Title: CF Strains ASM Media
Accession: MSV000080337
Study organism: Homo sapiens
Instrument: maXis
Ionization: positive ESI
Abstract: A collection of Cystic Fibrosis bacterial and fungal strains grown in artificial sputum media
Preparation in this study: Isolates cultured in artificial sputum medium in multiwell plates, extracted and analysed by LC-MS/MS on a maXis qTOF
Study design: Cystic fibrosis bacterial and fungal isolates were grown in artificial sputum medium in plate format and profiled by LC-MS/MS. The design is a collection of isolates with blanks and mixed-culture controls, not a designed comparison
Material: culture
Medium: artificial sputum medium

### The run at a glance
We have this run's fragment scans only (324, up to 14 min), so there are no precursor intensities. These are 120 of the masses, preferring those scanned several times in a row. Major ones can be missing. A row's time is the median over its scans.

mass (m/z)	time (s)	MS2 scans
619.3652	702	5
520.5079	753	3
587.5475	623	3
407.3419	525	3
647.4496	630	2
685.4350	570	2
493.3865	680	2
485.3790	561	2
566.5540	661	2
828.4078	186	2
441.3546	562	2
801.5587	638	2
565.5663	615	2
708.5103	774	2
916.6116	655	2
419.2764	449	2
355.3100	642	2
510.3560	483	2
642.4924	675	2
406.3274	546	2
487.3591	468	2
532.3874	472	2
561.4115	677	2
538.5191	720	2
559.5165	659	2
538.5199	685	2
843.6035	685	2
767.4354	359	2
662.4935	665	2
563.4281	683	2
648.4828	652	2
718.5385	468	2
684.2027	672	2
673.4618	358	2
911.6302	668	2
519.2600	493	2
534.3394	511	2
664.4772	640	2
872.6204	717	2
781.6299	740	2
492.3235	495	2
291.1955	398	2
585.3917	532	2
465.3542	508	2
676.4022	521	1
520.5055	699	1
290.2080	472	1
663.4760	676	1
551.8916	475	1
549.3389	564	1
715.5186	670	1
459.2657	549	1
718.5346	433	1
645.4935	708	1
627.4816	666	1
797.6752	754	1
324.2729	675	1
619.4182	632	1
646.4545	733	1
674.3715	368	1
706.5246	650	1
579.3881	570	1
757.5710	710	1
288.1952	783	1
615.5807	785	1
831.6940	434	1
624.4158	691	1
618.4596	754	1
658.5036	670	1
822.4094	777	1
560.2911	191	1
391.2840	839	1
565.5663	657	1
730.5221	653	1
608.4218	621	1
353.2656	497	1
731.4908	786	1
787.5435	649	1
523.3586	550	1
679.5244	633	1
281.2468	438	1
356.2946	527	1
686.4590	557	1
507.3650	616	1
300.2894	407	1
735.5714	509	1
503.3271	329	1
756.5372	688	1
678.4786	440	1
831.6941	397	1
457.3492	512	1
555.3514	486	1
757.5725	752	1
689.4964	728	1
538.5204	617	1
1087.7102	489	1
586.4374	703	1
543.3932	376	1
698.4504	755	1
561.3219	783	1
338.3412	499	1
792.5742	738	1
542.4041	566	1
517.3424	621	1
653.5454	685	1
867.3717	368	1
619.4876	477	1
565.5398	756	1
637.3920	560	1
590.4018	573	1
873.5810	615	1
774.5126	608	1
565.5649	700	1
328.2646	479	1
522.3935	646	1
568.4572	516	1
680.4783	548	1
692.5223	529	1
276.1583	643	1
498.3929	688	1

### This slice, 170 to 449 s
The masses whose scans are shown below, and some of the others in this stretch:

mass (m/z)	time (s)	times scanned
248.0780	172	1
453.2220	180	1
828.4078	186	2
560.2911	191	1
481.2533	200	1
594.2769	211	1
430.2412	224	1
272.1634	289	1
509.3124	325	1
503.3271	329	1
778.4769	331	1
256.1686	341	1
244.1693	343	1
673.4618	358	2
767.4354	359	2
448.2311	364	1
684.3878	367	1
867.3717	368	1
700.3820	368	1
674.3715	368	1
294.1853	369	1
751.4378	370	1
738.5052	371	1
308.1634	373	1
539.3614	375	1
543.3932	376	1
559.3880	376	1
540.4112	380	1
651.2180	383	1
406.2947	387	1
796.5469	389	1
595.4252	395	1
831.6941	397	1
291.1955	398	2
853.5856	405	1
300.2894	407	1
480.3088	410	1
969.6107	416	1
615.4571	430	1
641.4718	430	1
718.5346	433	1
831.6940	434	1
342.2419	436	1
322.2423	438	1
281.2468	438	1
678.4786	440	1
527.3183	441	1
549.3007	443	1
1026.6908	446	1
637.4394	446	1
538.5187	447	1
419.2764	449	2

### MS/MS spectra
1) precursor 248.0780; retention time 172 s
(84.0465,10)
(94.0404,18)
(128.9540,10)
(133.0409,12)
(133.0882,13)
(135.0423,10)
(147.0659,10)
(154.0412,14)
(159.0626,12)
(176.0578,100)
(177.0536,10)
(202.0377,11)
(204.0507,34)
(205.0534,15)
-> Best ion formula, uncertain: C10H10N5O3+. Estimated probability 0.58.
Annotated peaks:
  204.0507 = C8H6N5O2+
  147.0659 = C7H7N4+
  133.0409 = C7H5N2O+
  94.0404 = C4H4N3+

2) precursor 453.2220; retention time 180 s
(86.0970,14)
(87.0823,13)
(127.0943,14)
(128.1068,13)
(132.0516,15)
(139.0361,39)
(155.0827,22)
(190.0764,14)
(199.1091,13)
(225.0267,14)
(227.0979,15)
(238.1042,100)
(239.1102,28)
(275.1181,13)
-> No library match. Formula: undetermined. By mass alone: 86.0970 C5H12N+.

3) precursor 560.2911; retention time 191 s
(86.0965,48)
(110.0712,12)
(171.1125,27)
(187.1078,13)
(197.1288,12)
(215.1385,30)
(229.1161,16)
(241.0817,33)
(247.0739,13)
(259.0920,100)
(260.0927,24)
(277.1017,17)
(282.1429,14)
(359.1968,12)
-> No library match. Formula: undetermined. By mass alone: 86.0965 C5H12N+. Commonly read as 86.0965 (leucine or isoleucine immonium), though other structures fit.

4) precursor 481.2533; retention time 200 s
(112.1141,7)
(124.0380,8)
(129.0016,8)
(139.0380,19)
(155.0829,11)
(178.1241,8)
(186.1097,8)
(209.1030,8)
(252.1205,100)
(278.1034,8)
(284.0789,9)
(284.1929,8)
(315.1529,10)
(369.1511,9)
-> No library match. Formula: undetermined.

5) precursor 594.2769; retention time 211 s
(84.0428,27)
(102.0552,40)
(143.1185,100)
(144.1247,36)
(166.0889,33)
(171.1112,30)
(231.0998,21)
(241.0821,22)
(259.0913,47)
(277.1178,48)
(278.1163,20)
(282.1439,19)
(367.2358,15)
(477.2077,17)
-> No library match. Formula: undetermined. By mass alone: 102.0552 C4H8NO2+.

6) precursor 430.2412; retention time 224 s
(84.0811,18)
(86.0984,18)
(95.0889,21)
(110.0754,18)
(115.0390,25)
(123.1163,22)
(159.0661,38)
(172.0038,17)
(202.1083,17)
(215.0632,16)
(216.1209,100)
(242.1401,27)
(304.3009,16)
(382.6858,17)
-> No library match. Formula: undetermined. By mass alone: 115.0390 C5H7O3+, 84.0811 C5H10N+. Commonly read as 84.0811 (lysine or pipecolate immonium), though other structures fit.

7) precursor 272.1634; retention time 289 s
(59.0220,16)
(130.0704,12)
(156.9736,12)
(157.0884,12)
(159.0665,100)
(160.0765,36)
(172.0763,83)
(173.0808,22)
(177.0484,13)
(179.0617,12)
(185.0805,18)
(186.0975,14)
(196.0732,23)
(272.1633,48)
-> C17H22NO2+; most likely C17H21NO2 as [M+H]+. No structure assigned.

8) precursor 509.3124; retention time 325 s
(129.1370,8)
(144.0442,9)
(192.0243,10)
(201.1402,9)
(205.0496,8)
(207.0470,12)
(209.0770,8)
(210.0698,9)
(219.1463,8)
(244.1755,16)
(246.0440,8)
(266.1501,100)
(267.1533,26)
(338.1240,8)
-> Best ion formula, uncertain: C32H42N2NaO2+. This scan alone may not settle the call. Estimated probability 0.75.
Annotated peaks:
  266.1501 = C16H21NNaO+
  219.1463 = C11H20N2NaO+
  201.1402 = C13H17N2+
  144.0442 = C9H6NO+

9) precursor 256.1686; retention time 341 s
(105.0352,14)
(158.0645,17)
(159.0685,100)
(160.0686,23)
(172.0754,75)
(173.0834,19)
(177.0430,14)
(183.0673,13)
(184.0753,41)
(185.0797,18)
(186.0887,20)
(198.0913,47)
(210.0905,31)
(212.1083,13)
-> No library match. Tentative formulas, best first: C17H22NO+, score 0.79. The first would be C17H21NO as [M+H]+. Under C17H22NO+: assigned ions: 212.1083 C14H14NO+, 198.0913 C13H12NO+, 184.0753 C12H10NO+, 172.0754 C11H10NO+.

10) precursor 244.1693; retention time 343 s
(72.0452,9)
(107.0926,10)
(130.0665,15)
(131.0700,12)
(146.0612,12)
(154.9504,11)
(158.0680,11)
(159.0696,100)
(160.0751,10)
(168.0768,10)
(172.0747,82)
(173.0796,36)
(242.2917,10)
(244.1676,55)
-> C16H22NO+; most likely C16H21NO as [M+H]+. No structure assigned. Much of the strong signal is not assigned to this ion.

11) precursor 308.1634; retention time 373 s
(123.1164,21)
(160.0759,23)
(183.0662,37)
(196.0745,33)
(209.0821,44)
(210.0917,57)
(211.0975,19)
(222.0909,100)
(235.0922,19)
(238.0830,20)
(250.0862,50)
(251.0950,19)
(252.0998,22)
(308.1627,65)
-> C20H22NO2+; most likely C20H21NO2 as [M+H]+. No structure assigned. This scan alone may not settle the call. Estimated probability 0.74.
Annotated peaks:
  308.1627 = precursor
  252.0998 = C16H14NO2+
  250.0862 = C16H12NO2+
  222.0909 = C15H12NO+
  210.0917 = C14H12NO+
  196.0745 = C13H10NO+
  160.0759 = C10H10NO+
  123.1164 = C9H15+
Candidates for C20H21NO2 [M+H]+, with the chance of each:
  5-butyl-2-(4-methoxyphenyl)-1H-indole-3-carbaldehyde, CCCCc1ccc2[nH]c(-c3ccc(OC)cc3)c(C=O)c2c1: 0.10
  5-butan-2-yl-2-(4-methoxyphenyl)-1H-indole-3-carbaldehyde, CCC(C)c1ccc2[nH]c(-c3ccc(OC)cc3)c(C=O)c2c1: 0.03
  something else: 0.87

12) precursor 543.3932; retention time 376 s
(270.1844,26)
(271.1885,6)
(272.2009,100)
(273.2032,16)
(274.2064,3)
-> Best ion formula, uncertain: C36H51N2O2+. Estimated probability 0.82.
Annotated peaks:
  272.2009 = C18H26NO+
  270.1844 = C18H24NO+

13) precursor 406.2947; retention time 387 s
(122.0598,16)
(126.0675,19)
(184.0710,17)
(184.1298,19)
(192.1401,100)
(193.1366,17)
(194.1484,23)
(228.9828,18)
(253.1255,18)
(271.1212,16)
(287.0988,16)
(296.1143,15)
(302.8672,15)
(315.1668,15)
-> Best ion formula, uncertain: C24H40NO4+. Much of the strong signal is not assigned to this ion.

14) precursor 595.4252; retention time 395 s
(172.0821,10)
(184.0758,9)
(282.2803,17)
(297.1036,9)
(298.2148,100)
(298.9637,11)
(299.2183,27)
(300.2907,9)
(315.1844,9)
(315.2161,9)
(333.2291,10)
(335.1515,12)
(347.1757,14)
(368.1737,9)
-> Best ion formula, uncertain: C40H55N2O2+. This scan alone may not settle the call. Estimated probability 0.79.
Annotated peaks:
  347.1757 = C22H23N2O2+
  315.1844 = C22H23N2+
  300.2907 = C18H38NO2+
  298.2148 = C20H28NO+
  297.1036 = C20H13N2O+
  282.2803 = C18H36NO+
  184.0758 = C12H10NO+

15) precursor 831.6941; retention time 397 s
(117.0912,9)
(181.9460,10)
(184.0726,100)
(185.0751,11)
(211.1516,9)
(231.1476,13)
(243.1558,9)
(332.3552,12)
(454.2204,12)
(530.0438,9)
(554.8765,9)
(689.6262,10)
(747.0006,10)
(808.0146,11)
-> Probably SM 42:1;O3, C47H95N2O7P, as [M+H]+. Estimated probability 0.71.
Annotated peaks:
  231.1476 = C14H19N2O+
  184.0726 = C5H15NO4P+
  117.0912 = C6H13O2+

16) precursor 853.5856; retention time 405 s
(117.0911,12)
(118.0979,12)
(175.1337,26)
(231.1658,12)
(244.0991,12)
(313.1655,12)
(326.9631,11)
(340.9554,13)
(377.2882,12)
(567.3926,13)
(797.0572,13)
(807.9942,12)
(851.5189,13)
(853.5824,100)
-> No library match. Formula: undetermined. By mass alone: 118.0979 C4H12N3O+.

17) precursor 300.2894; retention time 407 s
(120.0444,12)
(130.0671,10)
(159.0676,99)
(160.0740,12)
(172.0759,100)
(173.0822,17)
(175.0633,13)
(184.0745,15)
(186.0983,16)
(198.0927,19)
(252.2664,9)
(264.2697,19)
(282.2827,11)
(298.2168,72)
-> Best ion formula, uncertain: C18H38NO2+. Much of the strong signal is not assigned to this ion.

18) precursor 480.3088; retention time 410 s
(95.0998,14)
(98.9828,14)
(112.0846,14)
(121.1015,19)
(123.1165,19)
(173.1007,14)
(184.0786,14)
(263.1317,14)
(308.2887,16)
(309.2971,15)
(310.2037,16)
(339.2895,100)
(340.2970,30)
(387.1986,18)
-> Composition C23H47NO7P+; not identified further.

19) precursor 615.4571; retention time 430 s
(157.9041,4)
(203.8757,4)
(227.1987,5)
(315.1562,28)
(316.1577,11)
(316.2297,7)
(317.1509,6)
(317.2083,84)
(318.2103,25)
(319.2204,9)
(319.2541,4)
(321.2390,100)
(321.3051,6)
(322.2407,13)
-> Best ion formula, uncertain: C36H64NaO6+.
Annotated peaks:
  321.2390 = C18H34NaO3+
  317.2083 = C18H30NaO3+
  315.1562 = C17H24NaO4+
  227.1987 = C14H27O2+

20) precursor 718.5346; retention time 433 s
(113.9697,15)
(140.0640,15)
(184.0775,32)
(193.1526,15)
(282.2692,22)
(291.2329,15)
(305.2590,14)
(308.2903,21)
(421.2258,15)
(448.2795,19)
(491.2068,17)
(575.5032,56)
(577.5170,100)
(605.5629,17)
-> Best ion formula, uncertain: C39H77NO8P+.

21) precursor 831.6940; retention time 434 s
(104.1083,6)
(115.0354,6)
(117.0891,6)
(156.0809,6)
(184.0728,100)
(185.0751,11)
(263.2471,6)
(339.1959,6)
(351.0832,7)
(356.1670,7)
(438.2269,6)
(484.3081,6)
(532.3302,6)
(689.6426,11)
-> Best ion formula, uncertain: C47H96N2O7P+. Estimated probability 0.75.
Annotated peaks:
  263.2471 = C17H31N2+
  184.0728 = C5H15NO4P+
  156.0809 = C11H10N+
  104.1083 = C5H14NO+

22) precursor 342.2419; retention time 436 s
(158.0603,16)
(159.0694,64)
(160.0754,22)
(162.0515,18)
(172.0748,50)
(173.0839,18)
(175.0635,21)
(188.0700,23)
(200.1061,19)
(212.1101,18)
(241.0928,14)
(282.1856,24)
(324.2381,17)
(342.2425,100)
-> Composition C22H32NO2+; not identified further.

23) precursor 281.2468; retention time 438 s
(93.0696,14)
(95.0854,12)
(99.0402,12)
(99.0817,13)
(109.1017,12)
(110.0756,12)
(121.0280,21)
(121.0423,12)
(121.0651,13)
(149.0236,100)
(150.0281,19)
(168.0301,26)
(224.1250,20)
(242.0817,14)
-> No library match. Formula: undetermined. By mass alone: 109.1017 C8H13+, 99.0817 C6H11O+, 95.0854 C7H11+, 93.0696 C7H9+.

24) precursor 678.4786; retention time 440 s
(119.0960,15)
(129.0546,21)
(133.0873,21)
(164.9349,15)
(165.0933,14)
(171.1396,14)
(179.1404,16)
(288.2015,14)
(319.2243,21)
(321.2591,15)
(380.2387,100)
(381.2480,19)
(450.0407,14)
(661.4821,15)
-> Best ion formula, uncertain: C35H68NO11+. Estimated probability 0.58.
Annotated peaks:
  381.2480 = C18H37O8+
  321.2591 = C24H33+
  319.2243 = C20H31O3+
  133.0873 = C6H13O3+
  129.0546 = C6H9O3+
Candidates for C35H64O11 [M+NH4]+, with the chance of each:
  CCCCCCCCCc1ccc(OCCOCCOCCOCCOCCOCCOCCOCCOCCOCCO)cc1: 0.14
  something else: 0.86

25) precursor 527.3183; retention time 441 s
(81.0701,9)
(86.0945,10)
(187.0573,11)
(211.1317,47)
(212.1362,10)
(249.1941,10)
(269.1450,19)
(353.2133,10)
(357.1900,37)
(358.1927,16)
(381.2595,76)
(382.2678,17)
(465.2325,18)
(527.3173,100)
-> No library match. Formula: undetermined. Losses from the precursor: C6H10O4 to 381.2595. By mass alone: 81.0701 C6H9+.

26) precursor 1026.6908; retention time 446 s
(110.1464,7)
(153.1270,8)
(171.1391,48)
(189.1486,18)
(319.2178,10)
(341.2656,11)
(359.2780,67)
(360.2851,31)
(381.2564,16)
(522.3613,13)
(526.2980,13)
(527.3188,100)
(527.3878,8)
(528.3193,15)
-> Composition C52H100NO18+; not identified further. Another ion of the same compound would help confirm this. Estimated probability 0.93.
Annotated peaks:
  381.2564 = C29H33+
  359.2780 = C20H39O5+
  189.1486 = C10H21O3+
  171.1391 = C10H19O2+
  153.1270 = C10H17O+

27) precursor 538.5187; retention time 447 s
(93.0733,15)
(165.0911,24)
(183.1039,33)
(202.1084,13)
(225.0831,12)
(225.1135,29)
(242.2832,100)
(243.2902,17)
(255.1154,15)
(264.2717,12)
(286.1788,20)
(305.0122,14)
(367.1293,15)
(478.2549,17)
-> Best ion formula, uncertain: C34H68NO3+.

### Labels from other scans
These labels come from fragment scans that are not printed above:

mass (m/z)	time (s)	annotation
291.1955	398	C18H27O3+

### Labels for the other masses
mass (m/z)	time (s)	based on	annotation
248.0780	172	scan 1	tentatively C10H10N5O3+
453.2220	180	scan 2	no label
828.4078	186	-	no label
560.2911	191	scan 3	no label
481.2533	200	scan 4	no label
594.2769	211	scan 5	no label
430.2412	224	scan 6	no label
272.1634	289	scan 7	probably C17H21NO2 [M+H]+
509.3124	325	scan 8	tentatively C32H42N2NaO2+
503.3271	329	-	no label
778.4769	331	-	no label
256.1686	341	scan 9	no label
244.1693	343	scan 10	probably C16H21NO [M+H]+ (the spectrum may be mixed)
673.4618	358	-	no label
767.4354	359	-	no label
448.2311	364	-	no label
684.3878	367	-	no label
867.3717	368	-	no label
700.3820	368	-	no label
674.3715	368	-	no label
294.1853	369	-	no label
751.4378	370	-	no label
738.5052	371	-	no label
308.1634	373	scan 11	probably C20H21NO2 [M+H]+
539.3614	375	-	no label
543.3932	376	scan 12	tentatively C36H51N2O2+
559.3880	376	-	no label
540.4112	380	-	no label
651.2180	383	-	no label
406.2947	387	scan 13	tentatively C24H40NO4+ (the spectrum may be mixed)
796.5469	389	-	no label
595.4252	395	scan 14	tentatively C40H55N2O2+
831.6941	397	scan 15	likely SM 42:1;O3, C47H95N2O7P [M+H]+
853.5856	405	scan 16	no label
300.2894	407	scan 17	tentatively C18H38NO2+ (the spectrum may be mixed)
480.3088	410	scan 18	probably C23H47NO7P+
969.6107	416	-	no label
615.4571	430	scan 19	tentatively C36H64NaO6+
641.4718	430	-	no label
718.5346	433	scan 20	tentatively C39H77NO8P+
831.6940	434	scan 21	tentatively C47H96N2O7P+
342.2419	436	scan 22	probably C22H32NO2+
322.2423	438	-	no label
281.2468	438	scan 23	no label
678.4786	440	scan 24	tentatively C35H68NO11+
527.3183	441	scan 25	no label
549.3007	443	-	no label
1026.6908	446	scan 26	probably C52H100NO18+
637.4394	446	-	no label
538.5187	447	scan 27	tentatively C34H68NO3+
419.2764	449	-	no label